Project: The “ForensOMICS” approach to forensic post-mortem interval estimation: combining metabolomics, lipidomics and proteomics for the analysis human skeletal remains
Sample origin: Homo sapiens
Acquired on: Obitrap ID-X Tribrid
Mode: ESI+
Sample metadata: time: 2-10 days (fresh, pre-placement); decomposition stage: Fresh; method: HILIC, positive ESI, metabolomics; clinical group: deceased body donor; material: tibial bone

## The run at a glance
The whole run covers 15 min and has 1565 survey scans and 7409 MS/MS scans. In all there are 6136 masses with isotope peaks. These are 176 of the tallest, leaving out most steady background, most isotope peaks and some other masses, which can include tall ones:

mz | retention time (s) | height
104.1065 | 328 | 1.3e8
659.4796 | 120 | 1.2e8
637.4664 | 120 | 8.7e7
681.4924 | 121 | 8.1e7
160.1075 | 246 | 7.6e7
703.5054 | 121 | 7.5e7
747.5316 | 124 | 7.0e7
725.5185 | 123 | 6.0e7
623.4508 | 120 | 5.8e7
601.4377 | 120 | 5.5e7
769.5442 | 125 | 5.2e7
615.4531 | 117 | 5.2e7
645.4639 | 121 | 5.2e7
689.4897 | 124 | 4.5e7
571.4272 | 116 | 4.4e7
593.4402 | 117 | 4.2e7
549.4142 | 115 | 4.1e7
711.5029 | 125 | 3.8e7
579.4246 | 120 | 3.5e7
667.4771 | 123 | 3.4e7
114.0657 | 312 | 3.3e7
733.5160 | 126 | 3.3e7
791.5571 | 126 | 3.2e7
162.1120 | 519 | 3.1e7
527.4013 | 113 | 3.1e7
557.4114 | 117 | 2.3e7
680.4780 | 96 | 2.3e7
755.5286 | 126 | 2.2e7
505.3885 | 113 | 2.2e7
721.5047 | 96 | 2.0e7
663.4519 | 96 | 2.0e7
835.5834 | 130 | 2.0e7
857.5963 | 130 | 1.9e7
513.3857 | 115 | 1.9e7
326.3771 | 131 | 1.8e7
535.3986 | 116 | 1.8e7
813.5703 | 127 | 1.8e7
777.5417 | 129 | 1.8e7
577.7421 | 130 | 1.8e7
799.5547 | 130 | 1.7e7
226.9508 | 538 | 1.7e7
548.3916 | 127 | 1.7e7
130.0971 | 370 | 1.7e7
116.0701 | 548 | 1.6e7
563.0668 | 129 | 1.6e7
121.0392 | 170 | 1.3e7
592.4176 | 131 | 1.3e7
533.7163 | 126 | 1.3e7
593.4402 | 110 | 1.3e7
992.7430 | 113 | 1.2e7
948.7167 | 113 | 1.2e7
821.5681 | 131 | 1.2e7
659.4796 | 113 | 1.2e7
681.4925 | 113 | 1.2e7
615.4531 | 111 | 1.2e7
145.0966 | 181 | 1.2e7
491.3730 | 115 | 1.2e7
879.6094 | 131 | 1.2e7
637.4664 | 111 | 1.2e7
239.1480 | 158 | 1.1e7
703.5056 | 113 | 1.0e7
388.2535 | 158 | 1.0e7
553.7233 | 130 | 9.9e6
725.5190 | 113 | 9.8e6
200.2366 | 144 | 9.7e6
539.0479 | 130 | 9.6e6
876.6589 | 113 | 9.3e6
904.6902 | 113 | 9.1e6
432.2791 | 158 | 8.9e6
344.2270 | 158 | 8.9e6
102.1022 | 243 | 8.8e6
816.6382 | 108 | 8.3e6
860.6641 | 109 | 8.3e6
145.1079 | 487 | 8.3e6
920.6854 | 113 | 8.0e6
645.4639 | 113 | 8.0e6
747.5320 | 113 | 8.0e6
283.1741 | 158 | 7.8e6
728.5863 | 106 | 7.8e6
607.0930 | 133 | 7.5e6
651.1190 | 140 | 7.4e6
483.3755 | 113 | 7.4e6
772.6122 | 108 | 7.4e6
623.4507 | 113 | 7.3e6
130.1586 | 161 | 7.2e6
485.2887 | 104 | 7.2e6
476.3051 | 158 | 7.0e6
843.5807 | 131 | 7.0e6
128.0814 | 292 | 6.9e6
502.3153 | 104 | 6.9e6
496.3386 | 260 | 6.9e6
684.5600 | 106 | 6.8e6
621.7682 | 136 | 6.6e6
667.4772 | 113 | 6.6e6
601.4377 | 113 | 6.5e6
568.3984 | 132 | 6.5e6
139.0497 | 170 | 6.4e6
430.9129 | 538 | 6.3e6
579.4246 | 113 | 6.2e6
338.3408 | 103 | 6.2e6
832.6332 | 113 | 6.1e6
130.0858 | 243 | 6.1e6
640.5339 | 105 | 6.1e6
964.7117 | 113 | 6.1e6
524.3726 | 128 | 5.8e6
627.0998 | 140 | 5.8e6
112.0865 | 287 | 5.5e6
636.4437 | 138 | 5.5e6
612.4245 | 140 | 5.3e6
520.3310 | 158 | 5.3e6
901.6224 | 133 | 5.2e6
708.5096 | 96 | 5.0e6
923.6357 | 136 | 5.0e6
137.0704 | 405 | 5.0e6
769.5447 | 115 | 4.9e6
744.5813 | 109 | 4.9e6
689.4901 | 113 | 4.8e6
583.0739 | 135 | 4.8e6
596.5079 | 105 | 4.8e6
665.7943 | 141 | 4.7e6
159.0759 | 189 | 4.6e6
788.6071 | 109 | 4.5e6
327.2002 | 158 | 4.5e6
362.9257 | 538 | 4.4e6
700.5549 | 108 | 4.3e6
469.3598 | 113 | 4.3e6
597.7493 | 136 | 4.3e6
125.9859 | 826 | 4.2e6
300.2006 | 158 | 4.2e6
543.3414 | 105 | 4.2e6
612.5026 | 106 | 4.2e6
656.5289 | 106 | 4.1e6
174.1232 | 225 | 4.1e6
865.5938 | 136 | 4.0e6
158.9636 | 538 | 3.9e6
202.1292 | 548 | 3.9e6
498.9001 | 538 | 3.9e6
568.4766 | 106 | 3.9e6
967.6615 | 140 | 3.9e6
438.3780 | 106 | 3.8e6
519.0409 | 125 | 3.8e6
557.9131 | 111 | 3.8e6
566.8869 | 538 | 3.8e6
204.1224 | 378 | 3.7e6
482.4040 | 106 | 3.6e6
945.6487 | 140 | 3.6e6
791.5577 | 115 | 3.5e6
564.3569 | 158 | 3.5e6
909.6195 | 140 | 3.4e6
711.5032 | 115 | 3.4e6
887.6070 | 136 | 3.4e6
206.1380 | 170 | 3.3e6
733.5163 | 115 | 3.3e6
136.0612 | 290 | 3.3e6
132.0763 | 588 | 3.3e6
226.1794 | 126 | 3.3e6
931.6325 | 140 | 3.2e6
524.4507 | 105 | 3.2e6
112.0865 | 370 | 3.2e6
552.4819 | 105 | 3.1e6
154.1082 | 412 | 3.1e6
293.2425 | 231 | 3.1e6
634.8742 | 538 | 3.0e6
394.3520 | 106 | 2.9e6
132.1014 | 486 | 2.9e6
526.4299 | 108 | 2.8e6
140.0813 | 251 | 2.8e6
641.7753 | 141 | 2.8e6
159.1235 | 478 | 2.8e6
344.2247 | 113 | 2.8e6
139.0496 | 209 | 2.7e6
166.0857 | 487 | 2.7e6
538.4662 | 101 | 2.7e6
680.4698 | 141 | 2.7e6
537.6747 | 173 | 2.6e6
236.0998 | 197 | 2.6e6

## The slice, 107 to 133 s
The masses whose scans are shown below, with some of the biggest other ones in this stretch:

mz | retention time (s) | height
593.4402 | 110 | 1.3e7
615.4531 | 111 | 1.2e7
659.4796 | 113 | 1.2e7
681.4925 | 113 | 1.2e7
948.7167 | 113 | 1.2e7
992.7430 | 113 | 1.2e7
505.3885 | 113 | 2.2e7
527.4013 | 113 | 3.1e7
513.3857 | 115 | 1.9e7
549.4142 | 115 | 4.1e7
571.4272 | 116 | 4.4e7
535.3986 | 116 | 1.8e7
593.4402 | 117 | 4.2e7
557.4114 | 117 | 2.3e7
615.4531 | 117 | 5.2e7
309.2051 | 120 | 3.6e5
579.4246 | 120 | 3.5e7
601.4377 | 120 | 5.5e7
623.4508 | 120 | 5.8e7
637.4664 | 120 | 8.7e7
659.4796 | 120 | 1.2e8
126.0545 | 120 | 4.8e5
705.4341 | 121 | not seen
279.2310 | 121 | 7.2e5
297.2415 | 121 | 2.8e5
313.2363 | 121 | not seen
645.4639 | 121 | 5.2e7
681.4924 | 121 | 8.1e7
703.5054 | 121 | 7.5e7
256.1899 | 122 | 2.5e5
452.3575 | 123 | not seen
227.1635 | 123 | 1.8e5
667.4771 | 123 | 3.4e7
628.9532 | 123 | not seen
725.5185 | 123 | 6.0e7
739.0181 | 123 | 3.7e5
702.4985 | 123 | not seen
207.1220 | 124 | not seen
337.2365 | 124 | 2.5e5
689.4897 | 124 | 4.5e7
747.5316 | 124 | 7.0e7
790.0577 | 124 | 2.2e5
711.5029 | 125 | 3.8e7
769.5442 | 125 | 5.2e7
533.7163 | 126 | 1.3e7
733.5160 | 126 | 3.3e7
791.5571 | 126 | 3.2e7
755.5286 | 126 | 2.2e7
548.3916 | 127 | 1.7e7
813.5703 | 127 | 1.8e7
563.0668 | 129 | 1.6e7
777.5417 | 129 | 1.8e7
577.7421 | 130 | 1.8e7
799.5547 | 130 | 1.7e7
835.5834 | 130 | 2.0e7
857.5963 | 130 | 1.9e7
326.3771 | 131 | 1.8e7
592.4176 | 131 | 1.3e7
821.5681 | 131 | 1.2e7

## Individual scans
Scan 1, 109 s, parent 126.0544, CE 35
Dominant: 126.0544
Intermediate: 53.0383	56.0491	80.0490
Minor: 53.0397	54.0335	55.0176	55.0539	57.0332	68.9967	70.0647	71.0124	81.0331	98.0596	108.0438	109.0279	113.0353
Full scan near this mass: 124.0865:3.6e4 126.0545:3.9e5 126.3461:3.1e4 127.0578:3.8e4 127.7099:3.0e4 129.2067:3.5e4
Likely formula C6H7NO2 ([M+H]+, ion C6H8NO2+). Estimated probability 0.99.
Fragment ions: m/z 126.0544 C6H8NO2+ (precursor) | m/z 109.0279 C6H5O2+ | m/z 108.0438 C6H6NO+ | m/z 98.0596 C5H8NO+ | m/z 81.0331 C5H5O+ | m/z 80.0490 C5H6N+ | m/z 71.0124 C3H3O2+ | m/z 70.0647 C4H8N+ | m/z 68.9967 C3HO2+ | m/z 57.0332 C3H5O+ | m/z 56.0491 C3H6N+ | m/z 55.0539 C4H7+ | m/z 55.0176 C3H3O+ | m/z 54.0335 C3H4N+ | m/z 53.0383 C4H5+
Ranked candidates for C6H7NO2 [M+H]+: 2-methyl-4H-1,4-oxazepin-5-one, CC1=CNC(=O)C=CO1: 0.06 | Cc1occc(=O)c1N (in silico): 0.04 | Cc1c(N)occc1=O (in silico): 0.03 | other: 0.87

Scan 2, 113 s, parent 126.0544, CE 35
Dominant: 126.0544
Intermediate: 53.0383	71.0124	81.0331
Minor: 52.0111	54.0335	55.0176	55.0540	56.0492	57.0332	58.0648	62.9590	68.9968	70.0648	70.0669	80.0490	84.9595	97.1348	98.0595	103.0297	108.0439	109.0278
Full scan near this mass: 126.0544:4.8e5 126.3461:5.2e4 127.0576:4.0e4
Likely formula C6H7NO2 ([M+H]+, ion C6H8NO2+). Estimated probability 0.99.
Fragment ions: m/z 126.0544 C6H8NO2+ (precursor) | m/z 109.0278 C6H5O2+ | m/z 108.0439 C6H6NO+ | m/z 98.0595 C5H8NO+ | m/z 81.0331 C5H5O+ | m/z 80.0490 C5H6N+ | m/z 71.0124 C3H3O2+ | m/z 70.0648 C4H8N+ | m/z 68.9968 C3HO2+ | m/z 57.0332 C3H5O+ | m/z 56.0492 C3H6N+ | m/z 55.0540 C4H7+ | m/z 55.0176 C3H3O+ | m/z 54.0335 C3H4N+ | m/z 53.0383 C4H5+
Ranked candidates for C6H7NO2 [M+H]+: 2-methyl-4H-1,4-oxazepin-5-one, CC1=CNC(=O)C=CO1: 0.06 | Cc1occc(=O)c1N (in silico): 0.04 | Cc1c(N)occc1=O (in silico): 0.03 | other: 0.87

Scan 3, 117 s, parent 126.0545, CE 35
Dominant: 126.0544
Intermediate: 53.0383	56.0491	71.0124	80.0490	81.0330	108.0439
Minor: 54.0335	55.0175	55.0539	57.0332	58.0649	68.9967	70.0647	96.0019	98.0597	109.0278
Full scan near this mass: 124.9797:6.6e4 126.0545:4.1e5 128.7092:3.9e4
Likely formula C6H7NO2 ([M+H]+, ion C6H8NO2+). Estimated probability 0.99.
Fragment ions: m/z 126.0544 C6H8NO2+ (precursor) | m/z 109.0278 C6H5O2+ | m/z 108.0439 C6H6NO+ | m/z 98.0597 C5H8NO+ | m/z 81.0330 C5H5O+ | m/z 80.0490 C5H6N+ | m/z 71.0124 C3H3O2+ | m/z 70.0647 C4H8N+ | m/z 68.9967 C3HO2+ | m/z 57.0332 C3H5O+ | m/z 56.0491 C3H6N+ | m/z 55.0539 C4H7+ | m/z 55.0175 C3H3O+ | m/z 54.0335 C3H4N+ | m/z 53.0383 C4H5+
Ranked candidates for C6H7NO2 [M+H]+: 2-methyl-4H-1,4-oxazepin-5-one, CC1=CNC(=O)C=CO1: 0.06 | Cc1occc(=O)c1N (in silico): 0.04 | Cc1c(N)occc1=O (in silico): 0.03 | other: 0.87

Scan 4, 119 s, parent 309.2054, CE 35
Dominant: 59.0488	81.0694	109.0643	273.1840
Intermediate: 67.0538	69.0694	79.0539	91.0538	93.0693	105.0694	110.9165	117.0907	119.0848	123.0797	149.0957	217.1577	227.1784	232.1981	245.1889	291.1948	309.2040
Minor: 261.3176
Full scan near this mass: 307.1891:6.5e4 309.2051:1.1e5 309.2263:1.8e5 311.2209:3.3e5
Ion formula C18H29O4+; adduct and structure open. Estimated probability 1.00.
Fragment ions: m/z 309.2040 C18H29O4+ (precursor) | m/z 291.1948 C18H27O3+ | m/z 273.1840 C18H25O2+ | m/z 245.1889 C17H25O+ | m/z 227.1784 C17H23+ | m/z 217.1577 C15H21O+ | m/z 149.0957 C10H13O+ | m/z 123.0797 C8H11O+ | m/z 119.0848 C9H11+ | m/z 117.0907 C6H13O2+ | m/z 109.0643 C7H9O+ | m/z 105.0694 C8H9+ | m/z 93.0693 C7H9+ | m/z 91.0538 C7H7+ | m/z 81.0694 C6H9+ | m/z 79.0539 C6H7+ | m/z 69.0694 C5H9+ | m/z 67.0538 C5H7+ | m/z 59.0488 C3H7O+

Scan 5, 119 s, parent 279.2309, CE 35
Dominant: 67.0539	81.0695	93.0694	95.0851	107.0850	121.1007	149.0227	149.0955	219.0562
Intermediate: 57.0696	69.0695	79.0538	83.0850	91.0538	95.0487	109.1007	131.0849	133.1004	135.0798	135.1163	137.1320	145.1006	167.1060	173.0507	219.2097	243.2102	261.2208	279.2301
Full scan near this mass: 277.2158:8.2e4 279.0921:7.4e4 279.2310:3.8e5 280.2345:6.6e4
Ion formula C18H31O2+; adduct and structure open. Estimated probability 1.00.
Fragment ions: m/z 279.2301 C18H31O2+ (precursor) | m/z 261.2208 C18H29O+ | m/z 243.2102 C18H27+ | m/z 219.2097 C16H27+ | m/z 167.1060 C10H15O2+ | m/z 149.0955 C10H13O+ | m/z 145.1006 C11H13+ | m/z 137.1320 C10H17+ | m/z 135.1163 C10H15+ | m/z 135.0798 C9H11O+ | m/z 133.1004 C10H13+ | m/z 131.0849 C10H11+ | m/z 121.1007 C9H13+ | m/z 109.1007 C8H13+ | m/z 107.0850 C8H11+ | m/z 95.0851 C7H11+ | m/z 95.0487 C6H7O+ | m/z 93.0694 C7H9+ | m/z 91.0538 C7H7+ | m/z 83.0850 C6H11+ | m/z 81.0695 C6H9+ | m/z 79.0538 C6H7+ | m/z 69.0695 C5H9+ | m/z 67.0539 C5H7+ | m/z 57.0696 C4H9+

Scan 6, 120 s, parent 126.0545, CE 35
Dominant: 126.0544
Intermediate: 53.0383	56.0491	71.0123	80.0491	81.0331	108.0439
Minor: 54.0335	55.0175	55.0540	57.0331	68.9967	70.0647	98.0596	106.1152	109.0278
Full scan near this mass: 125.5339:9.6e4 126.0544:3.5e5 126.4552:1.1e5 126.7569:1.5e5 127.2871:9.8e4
Likely formula C6H7NO2 ([M+H]+, ion C6H8NO2+). Estimated probability 0.99.
Fragment ions: m/z 126.0544 C6H8NO2+ (precursor) | m/z 109.0278 C6H5O2+ | m/z 108.0439 C6H6NO+ | m/z 98.0596 C5H8NO+ | m/z 81.0331 C5H5O+ | m/z 80.0491 C5H6N+ | m/z 71.0123 C3H3O2+ | m/z 70.0647 C4H8N+ | m/z 68.9967 C3HO2+ | m/z 57.0331 C3H5O+ | m/z 56.0491 C3H6N+ | m/z 55.0540 C4H7+ | m/z 55.0175 C3H3O+ | m/z 54.0335 C3H4N+ | m/z 53.0383 C4H5+
Ranked candidates for C6H7NO2 [M+H]+: 2-methyl-4H-1,4-oxazepin-5-one, CC1=CNC(=O)C=CO1: 0.06 | Cc1occc(=O)c1N (in silico): 0.04 | Cc1c(N)occc1=O (in silico): 0.03 | other: 0.87

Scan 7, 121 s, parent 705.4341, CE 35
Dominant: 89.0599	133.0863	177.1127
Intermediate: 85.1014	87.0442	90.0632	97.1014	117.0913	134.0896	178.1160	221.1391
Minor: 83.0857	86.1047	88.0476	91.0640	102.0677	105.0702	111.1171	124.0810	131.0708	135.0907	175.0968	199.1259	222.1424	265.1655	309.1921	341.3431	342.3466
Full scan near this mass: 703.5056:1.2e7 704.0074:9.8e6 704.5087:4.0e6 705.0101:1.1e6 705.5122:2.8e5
Not annotated.

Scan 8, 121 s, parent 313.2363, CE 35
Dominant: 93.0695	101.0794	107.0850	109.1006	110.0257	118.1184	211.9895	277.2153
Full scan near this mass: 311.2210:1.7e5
Best ion formula, uncertain: C18H33O4+. Estimated probability 0.89.
Fragment ions: m/z 277.2153 C18H29O2+ | m/z 109.1006 C8H13+ | m/z 107.0850 C8H11+ | m/z 93.0695 C7H9+

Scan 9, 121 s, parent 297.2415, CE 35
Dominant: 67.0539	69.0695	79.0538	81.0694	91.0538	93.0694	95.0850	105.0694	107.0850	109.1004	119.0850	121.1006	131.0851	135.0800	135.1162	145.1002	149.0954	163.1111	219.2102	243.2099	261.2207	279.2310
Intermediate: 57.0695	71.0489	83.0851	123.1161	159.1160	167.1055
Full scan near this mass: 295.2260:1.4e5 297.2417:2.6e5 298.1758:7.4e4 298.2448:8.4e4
Tentatively the lipid FA 18:2;O (C18H32O3, [M+H]+). Estimated probability 0.53.
Fragment ions: m/z 279.2310 C18H31O2+ | m/z 261.2207 C18H29O+ | m/z 243.2099 C18H27+ | m/z 219.2102 C16H27+ | m/z 167.1055 C10H15O2+ | m/z 163.1111 C11H15O+ | m/z 159.1160 C12H15+ | m/z 149.0954 C10H13O+ | m/z 145.1002 C11H13+ | m/z 135.1162 C10H15+ | m/z 135.0800 C9H11O+ | m/z 131.0851 C10H11+ | m/z 123.1161 C9H15+ | m/z 121.1006 C9H13+ | m/z 119.0850 C9H11+ | m/z 109.1004 C8H13+ | m/z 107.0850 C8H11+ | m/z 105.0694 C8H9+ | m/z 95.0850 C7H11+ | m/z 93.0694 C7H9+ | m/z 91.0538 C7H7+ | m/z 83.0851 C6H11+ | m/z 81.0694 C6H9+ | m/z 79.0538 C6H7+ | m/z 71.0489 C4H7O+ | m/z 69.0695 C5H9+ | m/z 67.0539 C5H7+ | m/z 57.0695 C4H9+

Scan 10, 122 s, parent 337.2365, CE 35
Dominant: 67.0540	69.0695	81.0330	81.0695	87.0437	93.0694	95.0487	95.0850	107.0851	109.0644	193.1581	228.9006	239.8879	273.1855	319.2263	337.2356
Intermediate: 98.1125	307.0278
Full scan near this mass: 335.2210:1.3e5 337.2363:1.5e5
Ion formula C20H33O4+; adduct and structure open. Estimated probability 1.00.
Fragment ions: m/z 337.2356 C20H33O4+ (precursor) | m/z 319.2263 C20H31O3+ | m/z 193.1581 C13H21O+ | m/z 109.0644 C7H9O+ | m/z 107.0851 C8H11+ | m/z 95.0850 C7H11+ | m/z 95.0487 C6H7O+ | m/z 93.0694 C7H9+ | m/z 87.0437 C4H7O2+ | m/z 81.0695 C6H9+ | m/z 81.0330 C5H5O+ | m/z 69.0695 C5H9+ | m/z 67.0540 C5H7+

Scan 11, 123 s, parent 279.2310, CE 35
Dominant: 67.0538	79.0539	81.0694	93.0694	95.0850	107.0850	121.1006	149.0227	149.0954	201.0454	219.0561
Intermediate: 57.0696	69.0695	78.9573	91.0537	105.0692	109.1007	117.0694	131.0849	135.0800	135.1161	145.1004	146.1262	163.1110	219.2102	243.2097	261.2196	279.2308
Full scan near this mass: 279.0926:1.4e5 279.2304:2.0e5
Elutes with scan 9, and together they fit one molecule, C18H32O3, as [M+H]+ there and [M+H-H2O]+ here. So this ion is probably C18H31O2+.
Fragment ions: m/z 279.2308 C18H31O2+ (precursor) | m/z 261.2196 C18H29O+ | m/z 243.2097 C18H27+ | m/z 219.2102 C16H27+ | m/z 163.1110 C11H15O+ | m/z 149.0954 C10H13O+ | m/z 145.1004 C11H13+ | m/z 135.1161 C10H15+ | m/z 135.0800 C9H11O+ | m/z 131.0849 C10H11+ | m/z 121.1006 C9H13+ | m/z 117.0694 C9H9+ | m/z 109.1007 C8H13+ | m/z 107.0850 C8H11+ | m/z 105.0692 C8H9+ | m/z 95.0850 C7H11+ | m/z 93.0694 C7H9+ | m/z 91.0537 C7H7+ | m/z 81.0694 C6H9+ | m/z 79.0539 C6H7+ | m/z 69.0695 C5H9+ | m/z 67.0538 C5H7+ | m/z 57.0696 C4H9+

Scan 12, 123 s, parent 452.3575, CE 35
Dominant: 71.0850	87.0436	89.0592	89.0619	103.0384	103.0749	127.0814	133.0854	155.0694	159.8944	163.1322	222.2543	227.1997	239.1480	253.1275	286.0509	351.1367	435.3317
Best ion formula, uncertain: C23H50NO7+. Estimated probability 0.68.
Fragment ions: m/z 253.1275 C10H21O7+ | m/z 239.1480 C10H23O6+ | m/z 227.1997 C14H27O2+ | m/z 163.1322 C8H19O3+ | m/z 155.0694 C8H11O3+ | m/z 133.0854 C6H13O3+ | m/z 103.0749 C5H11O2+ | m/z 103.0384 C4H7O3+ | m/z 89.0592 C4H9O2+ | m/z 87.0436 C4H7O2+ | m/z 71.0850 C5H11+
Ranked candidates for C23H46O7 [M+NH4]+: CCCCCCCCCCCCCOC(=O)COCCOCCOCCOCCO: 0.23 | CCCCCCCCCCCCCOCCOCCOCCOCCOCC(=O)O: 0.08 | other: 0.69

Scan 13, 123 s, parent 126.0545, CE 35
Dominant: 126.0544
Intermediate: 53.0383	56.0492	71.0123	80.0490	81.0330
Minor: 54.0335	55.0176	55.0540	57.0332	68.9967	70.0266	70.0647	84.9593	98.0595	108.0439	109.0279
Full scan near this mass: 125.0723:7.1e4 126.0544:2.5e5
Likely formula C6H7NO2 ([M+H]+, ion C6H8NO2+). Estimated probability 0.99.
Fragment ions: m/z 126.0544 C6H8NO2+ (precursor) | m/z 109.0279 C6H5O2+ | m/z 108.0439 C6H6NO+ | m/z 98.0595 C5H8NO+ | m/z 81.0330 C5H5O+ | m/z 80.0490 C5H6N+ | m/z 71.0123 C3H3O2+ | m/z 70.0647 C4H8N+ | m/z 68.9967 C3HO2+ | m/z 57.0332 C3H5O+ | m/z 56.0492 C3H6N+ | m/z 55.0540 C4H7+ | m/z 55.0176 C3H3O+ | m/z 54.0335 C3H4N+ | m/z 53.0383 C4H5+
Ranked candidates for C6H7NO2 [M+H]+: 2-methyl-4H-1,4-oxazepin-5-one, CC1=CNC(=O)C=CO1: 0.06 | Cc1occc(=O)c1N (in silico): 0.04 | Cc1c(N)occc1=O (in silico): 0.03 | other: 0.87

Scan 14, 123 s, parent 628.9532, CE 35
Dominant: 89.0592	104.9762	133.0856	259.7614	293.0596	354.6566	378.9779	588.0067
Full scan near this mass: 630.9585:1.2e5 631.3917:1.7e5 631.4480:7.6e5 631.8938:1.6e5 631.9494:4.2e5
Likely multiply charged ion. This ion alone may not settle the call. Estimated probability 0.90.

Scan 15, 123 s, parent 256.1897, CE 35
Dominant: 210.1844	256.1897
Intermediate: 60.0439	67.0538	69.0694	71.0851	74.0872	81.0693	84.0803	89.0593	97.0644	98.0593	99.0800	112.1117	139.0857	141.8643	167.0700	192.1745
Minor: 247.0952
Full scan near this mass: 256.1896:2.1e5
Likely formula C14H25NO3 ([M+H]+, ion C14H26NO3+). Estimated probability 0.78.
Fragment ions: m/z 256.1897 C14H26NO3+ (precursor) | m/z 210.1844 C13H24NO+ | m/z 192.1745 C13H22N+ | m/z 112.1117 C7H14N+ | m/z 99.0800 C6H11O+ | m/z 98.0593 C5H8NO+ | m/z 97.0644 C6H9O+ | m/z 84.0803 C5H10N+ | m/z 81.0693 C6H9+ | m/z 71.0851 C5H11+ | m/z 69.0694 C5H9+ | m/z 67.0538 C5H7+ | m/z 60.0439 C2H6NO+

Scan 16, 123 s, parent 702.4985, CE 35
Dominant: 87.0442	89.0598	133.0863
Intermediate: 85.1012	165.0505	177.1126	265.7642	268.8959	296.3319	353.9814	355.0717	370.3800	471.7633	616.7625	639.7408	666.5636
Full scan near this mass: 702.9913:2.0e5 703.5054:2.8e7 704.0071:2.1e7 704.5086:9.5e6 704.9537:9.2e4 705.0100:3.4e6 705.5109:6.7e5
Likely formula C34H68O13 ([M+NH4]+, ion C34H72NO13+). Estimated probability 0.76.
Fragment ions: m/z 89.0598 C4H9O2+ | m/z 87.0442 C4H7O2+ | m/z 85.1012 C6H13+
Ranked candidates for C34H68O13 [M+NH4]+: CCCCCCCCCCOCCOCCOCCOCCOCCOCCOCCOCCOCCOCCOCCC(=O)OC: 0.09 | CCCCCCCCCCOCCOCCOCCOCCOCCOCCOCCOCCOCCOCCOCCOC(C)=O: 0.07 | CCCCCCCCCCCC(=O)OCCOCCOCCOCCOCCOCCOCCOCCOCCOCCOCCO: 0.06 | other: 0.78

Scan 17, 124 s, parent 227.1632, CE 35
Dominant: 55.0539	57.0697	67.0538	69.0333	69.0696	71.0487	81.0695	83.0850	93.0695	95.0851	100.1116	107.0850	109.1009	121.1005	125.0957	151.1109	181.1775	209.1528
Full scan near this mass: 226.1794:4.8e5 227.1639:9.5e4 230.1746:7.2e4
Likely formula C13H22O3 ([M+H]+, ion C13H23O3+). Estimated probability 0.84.
Fragment ions: m/z 209.1528 C13H21O2+ | m/z 151.1109 C10H15O+ | m/z 125.0957 C8H13O+ | m/z 121.1005 C9H13+ | m/z 109.1009 C8H13+ | m/z 107.0850 C8H11+ | m/z 95.0851 C7H11+ | m/z 93.0695 C7H9+ | m/z 83.0850 C6H11+ | m/z 81.0695 C6H9+ | m/z 71.0487 C4H7O+ | m/z 69.0696 C5H9+ | m/z 69.0333 C4H5O+ | m/z 67.0538 C5H7+ | m/z 57.0697 C4H9+ | m/z 55.0539 C4H7+

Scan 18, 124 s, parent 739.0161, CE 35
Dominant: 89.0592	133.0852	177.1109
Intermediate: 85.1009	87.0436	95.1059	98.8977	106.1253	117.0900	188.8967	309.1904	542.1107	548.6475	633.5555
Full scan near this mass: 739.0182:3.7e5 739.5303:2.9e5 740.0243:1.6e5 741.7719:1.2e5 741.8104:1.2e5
Not annotated.

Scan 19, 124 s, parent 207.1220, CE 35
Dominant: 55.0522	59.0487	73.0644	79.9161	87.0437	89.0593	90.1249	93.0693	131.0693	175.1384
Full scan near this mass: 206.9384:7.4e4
Likely formula C9H18O5 ([M+H]+, ion C9H19O5+). Estimated probability 0.90.
Fragment ions: m/z 131.0693 C6H11O3+ | m/z 93.0693 C7H9+ | m/z 89.0593 C4H9O2+ | m/z 87.0437 C4H7O2+ | m/z 73.0644 C4H9O+ | m/z 59.0487 C3H7O+
Ranked candidates for C9H18O5 [M+H]+: methyl 3-[2-(2-methoxyethoxy)ethoxy]propanoate, COCCOCCOCCC(=O)OC: 0.06 | 2-[2-[2-(2-methoxyethoxy)ethoxy]ethoxy]acetaldehyde, COCCOCCOCCOCC=O: 0.04 | other: 0.90

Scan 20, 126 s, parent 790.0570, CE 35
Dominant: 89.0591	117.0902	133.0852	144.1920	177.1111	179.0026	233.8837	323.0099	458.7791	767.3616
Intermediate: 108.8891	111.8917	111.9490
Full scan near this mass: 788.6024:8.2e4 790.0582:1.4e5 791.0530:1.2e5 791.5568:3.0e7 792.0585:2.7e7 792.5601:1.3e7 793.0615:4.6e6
No confident match or formula.

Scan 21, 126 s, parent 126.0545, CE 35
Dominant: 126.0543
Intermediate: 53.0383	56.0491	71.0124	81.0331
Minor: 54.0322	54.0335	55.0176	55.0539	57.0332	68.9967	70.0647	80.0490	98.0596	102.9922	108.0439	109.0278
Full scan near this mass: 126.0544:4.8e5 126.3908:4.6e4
Likely formula C6H7NO2 ([M+H]+, ion C6H8NO2+). Estimated probability 0.99.
Fragment ions: m/z 126.0543 C6H8NO2+ (precursor) | m/z 109.0278 C6H5O2+ | m/z 108.0439 C6H6NO+ | m/z 98.0596 C5H8NO+ | m/z 81.0331 C5H5O+ | m/z 80.0490 C5H6N+ | m/z 71.0124 C3H3O2+ | m/z 70.0647 C4H8N+ | m/z 68.9967 C3HO2+ | m/z 57.0332 C3H5O+ | m/z 56.0491 C3H6N+ | m/z 55.0539 C4H7+ | m/z 55.0176 C3H3O+ | m/z 54.0335 C3H4N+ | m/z 53.0383 C4H5+
Ranked candidates for C6H7NO2 [M+H]+: 2-methyl-4H-1,4-oxazepin-5-one, CC1=CNC(=O)C=CO1: 0.06 | Cc1occc(=O)c1N (in silico): 0.04 | Cc1c(N)occc1=O (in silico): 0.03 | other: 0.87

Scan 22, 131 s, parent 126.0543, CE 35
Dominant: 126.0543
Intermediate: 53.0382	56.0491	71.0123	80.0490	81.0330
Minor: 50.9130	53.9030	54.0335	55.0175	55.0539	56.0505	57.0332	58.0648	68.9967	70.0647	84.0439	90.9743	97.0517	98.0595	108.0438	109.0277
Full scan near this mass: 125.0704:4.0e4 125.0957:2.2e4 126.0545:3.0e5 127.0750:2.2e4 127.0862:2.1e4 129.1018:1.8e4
Ion formula C6H8NO2+; adduct and structure open. Estimated probability 1.00.
Fragment ions: m/z 126.0543 C6H8NO2+ (precursor) | m/z 109.0277 C6H5O2+ | m/z 108.0438 C6H6NO+ | m/z 98.0595 C5H8NO+ | m/z 84.0439 C4H6NO+ | m/z 81.0330 C5H5O+ | m/z 80.0490 C5H6N+ | m/z 71.0123 C3H3O2+ | m/z 70.0647 C4H8N+ | m/z 68.9967 C3HO2+ | m/z 57.0332 C3H5O+ | m/z 56.0491 C3H6N+ | m/z 55.0539 C4H7+ | m/z 55.0175 C3H3O+ | m/z 54.0335 C3H4N+ | m/z 53.0382 C4H5+

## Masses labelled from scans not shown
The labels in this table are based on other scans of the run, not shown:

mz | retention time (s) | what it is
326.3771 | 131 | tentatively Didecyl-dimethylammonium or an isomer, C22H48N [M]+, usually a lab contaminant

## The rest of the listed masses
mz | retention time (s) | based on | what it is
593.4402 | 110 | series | probably a PEG-type polymer or detergent, one of a series 44.026 Da apart in neutral mass
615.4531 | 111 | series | probably a PEG-type polymer or detergent, one of a series 44.026 Da apart in neutral mass
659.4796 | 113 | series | probably a PEG-type polymer or detergent, one of a series 44.026 Da apart in neutral mass
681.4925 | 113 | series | probably a PEG-type polymer or detergent, one of a series 44.026 Da apart in neutral mass
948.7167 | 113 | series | probably a PEG-type polymer or detergent, one of a series 44.026 Da apart in neutral mass
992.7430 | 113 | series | probably a PEG-type polymer or detergent, one of a series 44.026 Da apart in neutral mass
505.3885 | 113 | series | probably a PEG-type polymer or detergent, one of a series 44.026 Da apart in neutral mass
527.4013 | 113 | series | probably a PEG-type polymer or detergent, one of a series 44.026 Da apart in neutral mass
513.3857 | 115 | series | probably a PEG-type polymer or detergent, one of a series 44.026 Da apart in neutral mass
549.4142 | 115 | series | probably a PEG-type polymer or detergent, one of a series 44.026 Da apart in neutral mass
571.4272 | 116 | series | probably a PEG-type polymer or detergent, one of a series 44.026 Da apart in neutral mass
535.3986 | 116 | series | probably a PEG-type polymer or detergent, one of a series 44.026 Da apart in neutral mass
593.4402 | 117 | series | probably a PEG-type polymer or detergent, one of a series 44.026 Da apart in neutral mass
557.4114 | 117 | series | probably a PEG-type polymer or detergent, one of a series 44.026 Da apart in neutral mass
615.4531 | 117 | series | probably a PEG-type polymer or detergent, one of a series 44.026 Da apart in neutral mass
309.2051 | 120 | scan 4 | C18H29O4+
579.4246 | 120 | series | probably a PEG-type polymer or detergent, one of a series 44.026 Da apart in neutral mass
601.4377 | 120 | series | probably a PEG-type polymer or detergent, one of a series 44.026 Da apart in neutral mass
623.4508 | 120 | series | probably a PEG-type polymer or detergent, one of a series 44.026 Da apart in neutral mass
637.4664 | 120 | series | probably a PEG-type polymer or detergent, one of a series 44.026 Da apart in neutral mass
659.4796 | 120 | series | probably a PEG-type polymer or detergent, one of a series 44.026 Da apart in neutral mass
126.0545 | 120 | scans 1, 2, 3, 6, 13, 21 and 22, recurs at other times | probably C6H7NO2 [M+H]+ (perhaps background, or a peak's tail)
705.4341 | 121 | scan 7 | unknown
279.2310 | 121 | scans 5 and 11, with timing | probably [M+H-H2O]+ of the molecule that gives 297.2415 (tentatively FA 18:2;O)
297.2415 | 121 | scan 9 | tentatively FA 18:2;O, C18H32O3 [M+H]+
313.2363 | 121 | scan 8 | tentatively C18H33O4+ (not in the survey scan, so doubtful)
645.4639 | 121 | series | probably a PEG-type polymer or detergent, one of a series 44.026 Da apart in neutral mass
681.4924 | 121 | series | probably a PEG-type polymer or detergent, one of a series 44.026 Da apart in neutral mass
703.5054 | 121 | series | probably a PEG-type polymer or detergent, one of a series 44.026 Da apart in neutral mass
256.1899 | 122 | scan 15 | probably C14H25NO3 [M+H]+
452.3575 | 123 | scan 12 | tentatively C23H50NO7+ (not in the survey scan, so doubtful)
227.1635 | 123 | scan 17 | probably C13H22O3 [M+H]+
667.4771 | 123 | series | probably a PEG-type polymer or detergent, one of a series 44.026 Da apart in neutral mass
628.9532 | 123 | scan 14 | probably a multiply charged ion (not in the survey scan, so doubtful)
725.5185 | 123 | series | probably a PEG-type polymer or detergent, one of a series 44.026 Da apart in neutral mass
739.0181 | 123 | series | probably a PEG-type polymer or detergent, one of a series 44.026 Da apart in neutral mass
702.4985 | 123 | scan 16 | probably C34H68O13 [M+NH4]+ (not in the survey scan, so doubtful)
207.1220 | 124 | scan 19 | probably C9H18O5 [M+H]+ (not in the survey scan, so doubtful)
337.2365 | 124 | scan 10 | C20H33O4+
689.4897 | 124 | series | probably a PEG-type polymer or detergent, one of a series 44.026 Da apart in neutral mass
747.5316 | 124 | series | probably a PEG-type polymer or detergent, one of a series 44.026 Da apart in neutral mass
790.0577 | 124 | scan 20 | unknown
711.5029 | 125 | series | probably a PEG-type polymer or detergent, one of a series 44.026 Da apart in neutral mass
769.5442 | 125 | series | probably a PEG-type polymer or detergent, one of a series 44.026 Da apart in neutral mass
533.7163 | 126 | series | probably a PEG-type polymer or detergent, one of a series 44.026 Da apart in neutral mass
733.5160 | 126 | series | probably a PEG-type polymer or detergent, one of a series 44.026 Da apart in neutral mass
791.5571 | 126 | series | probably a PEG-type polymer or detergent, one of a series 44.026 Da apart in neutral mass
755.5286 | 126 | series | probably a PEG-type polymer or detergent, one of a series 44.026 Da apart in neutral mass
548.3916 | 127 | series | probably a PEG-type polymer or detergent, one of a series 44.026 Da apart in neutral mass
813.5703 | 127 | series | probably a PEG-type polymer or detergent, one of a series 44.026 Da apart in neutral mass
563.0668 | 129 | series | probably a PEG-type polymer or detergent, one of a series 44.026 Da apart in neutral mass
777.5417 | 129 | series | probably a PEG-type polymer or detergent, one of a series 44.026 Da apart in neutral mass
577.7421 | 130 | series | probably a PEG-type polymer or detergent, one of a series 44.026 Da apart in neutral mass
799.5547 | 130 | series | probably a PEG-type polymer or detergent, one of a series 44.026 Da apart in neutral mass
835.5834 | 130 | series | probably a PEG-type polymer or detergent, one of a series 44.026 Da apart in neutral mass
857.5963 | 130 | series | probably a PEG-type polymer or detergent, one of a series 44.026 Da apart in neutral mass
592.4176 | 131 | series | probably a PEG-type polymer or detergent, one of a series 44.026 Da apart in neutral mass
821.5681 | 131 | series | probably a PEG-type polymer or detergent, one of a series 44.026 Da apart in neutral mass

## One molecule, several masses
- At 121 s, 2 masses probably come from one molecule, tentatively FA 18:2;O (C18H32O3): 297.2415 [M+H]+ and 279.2310 [M+H-H2O]+.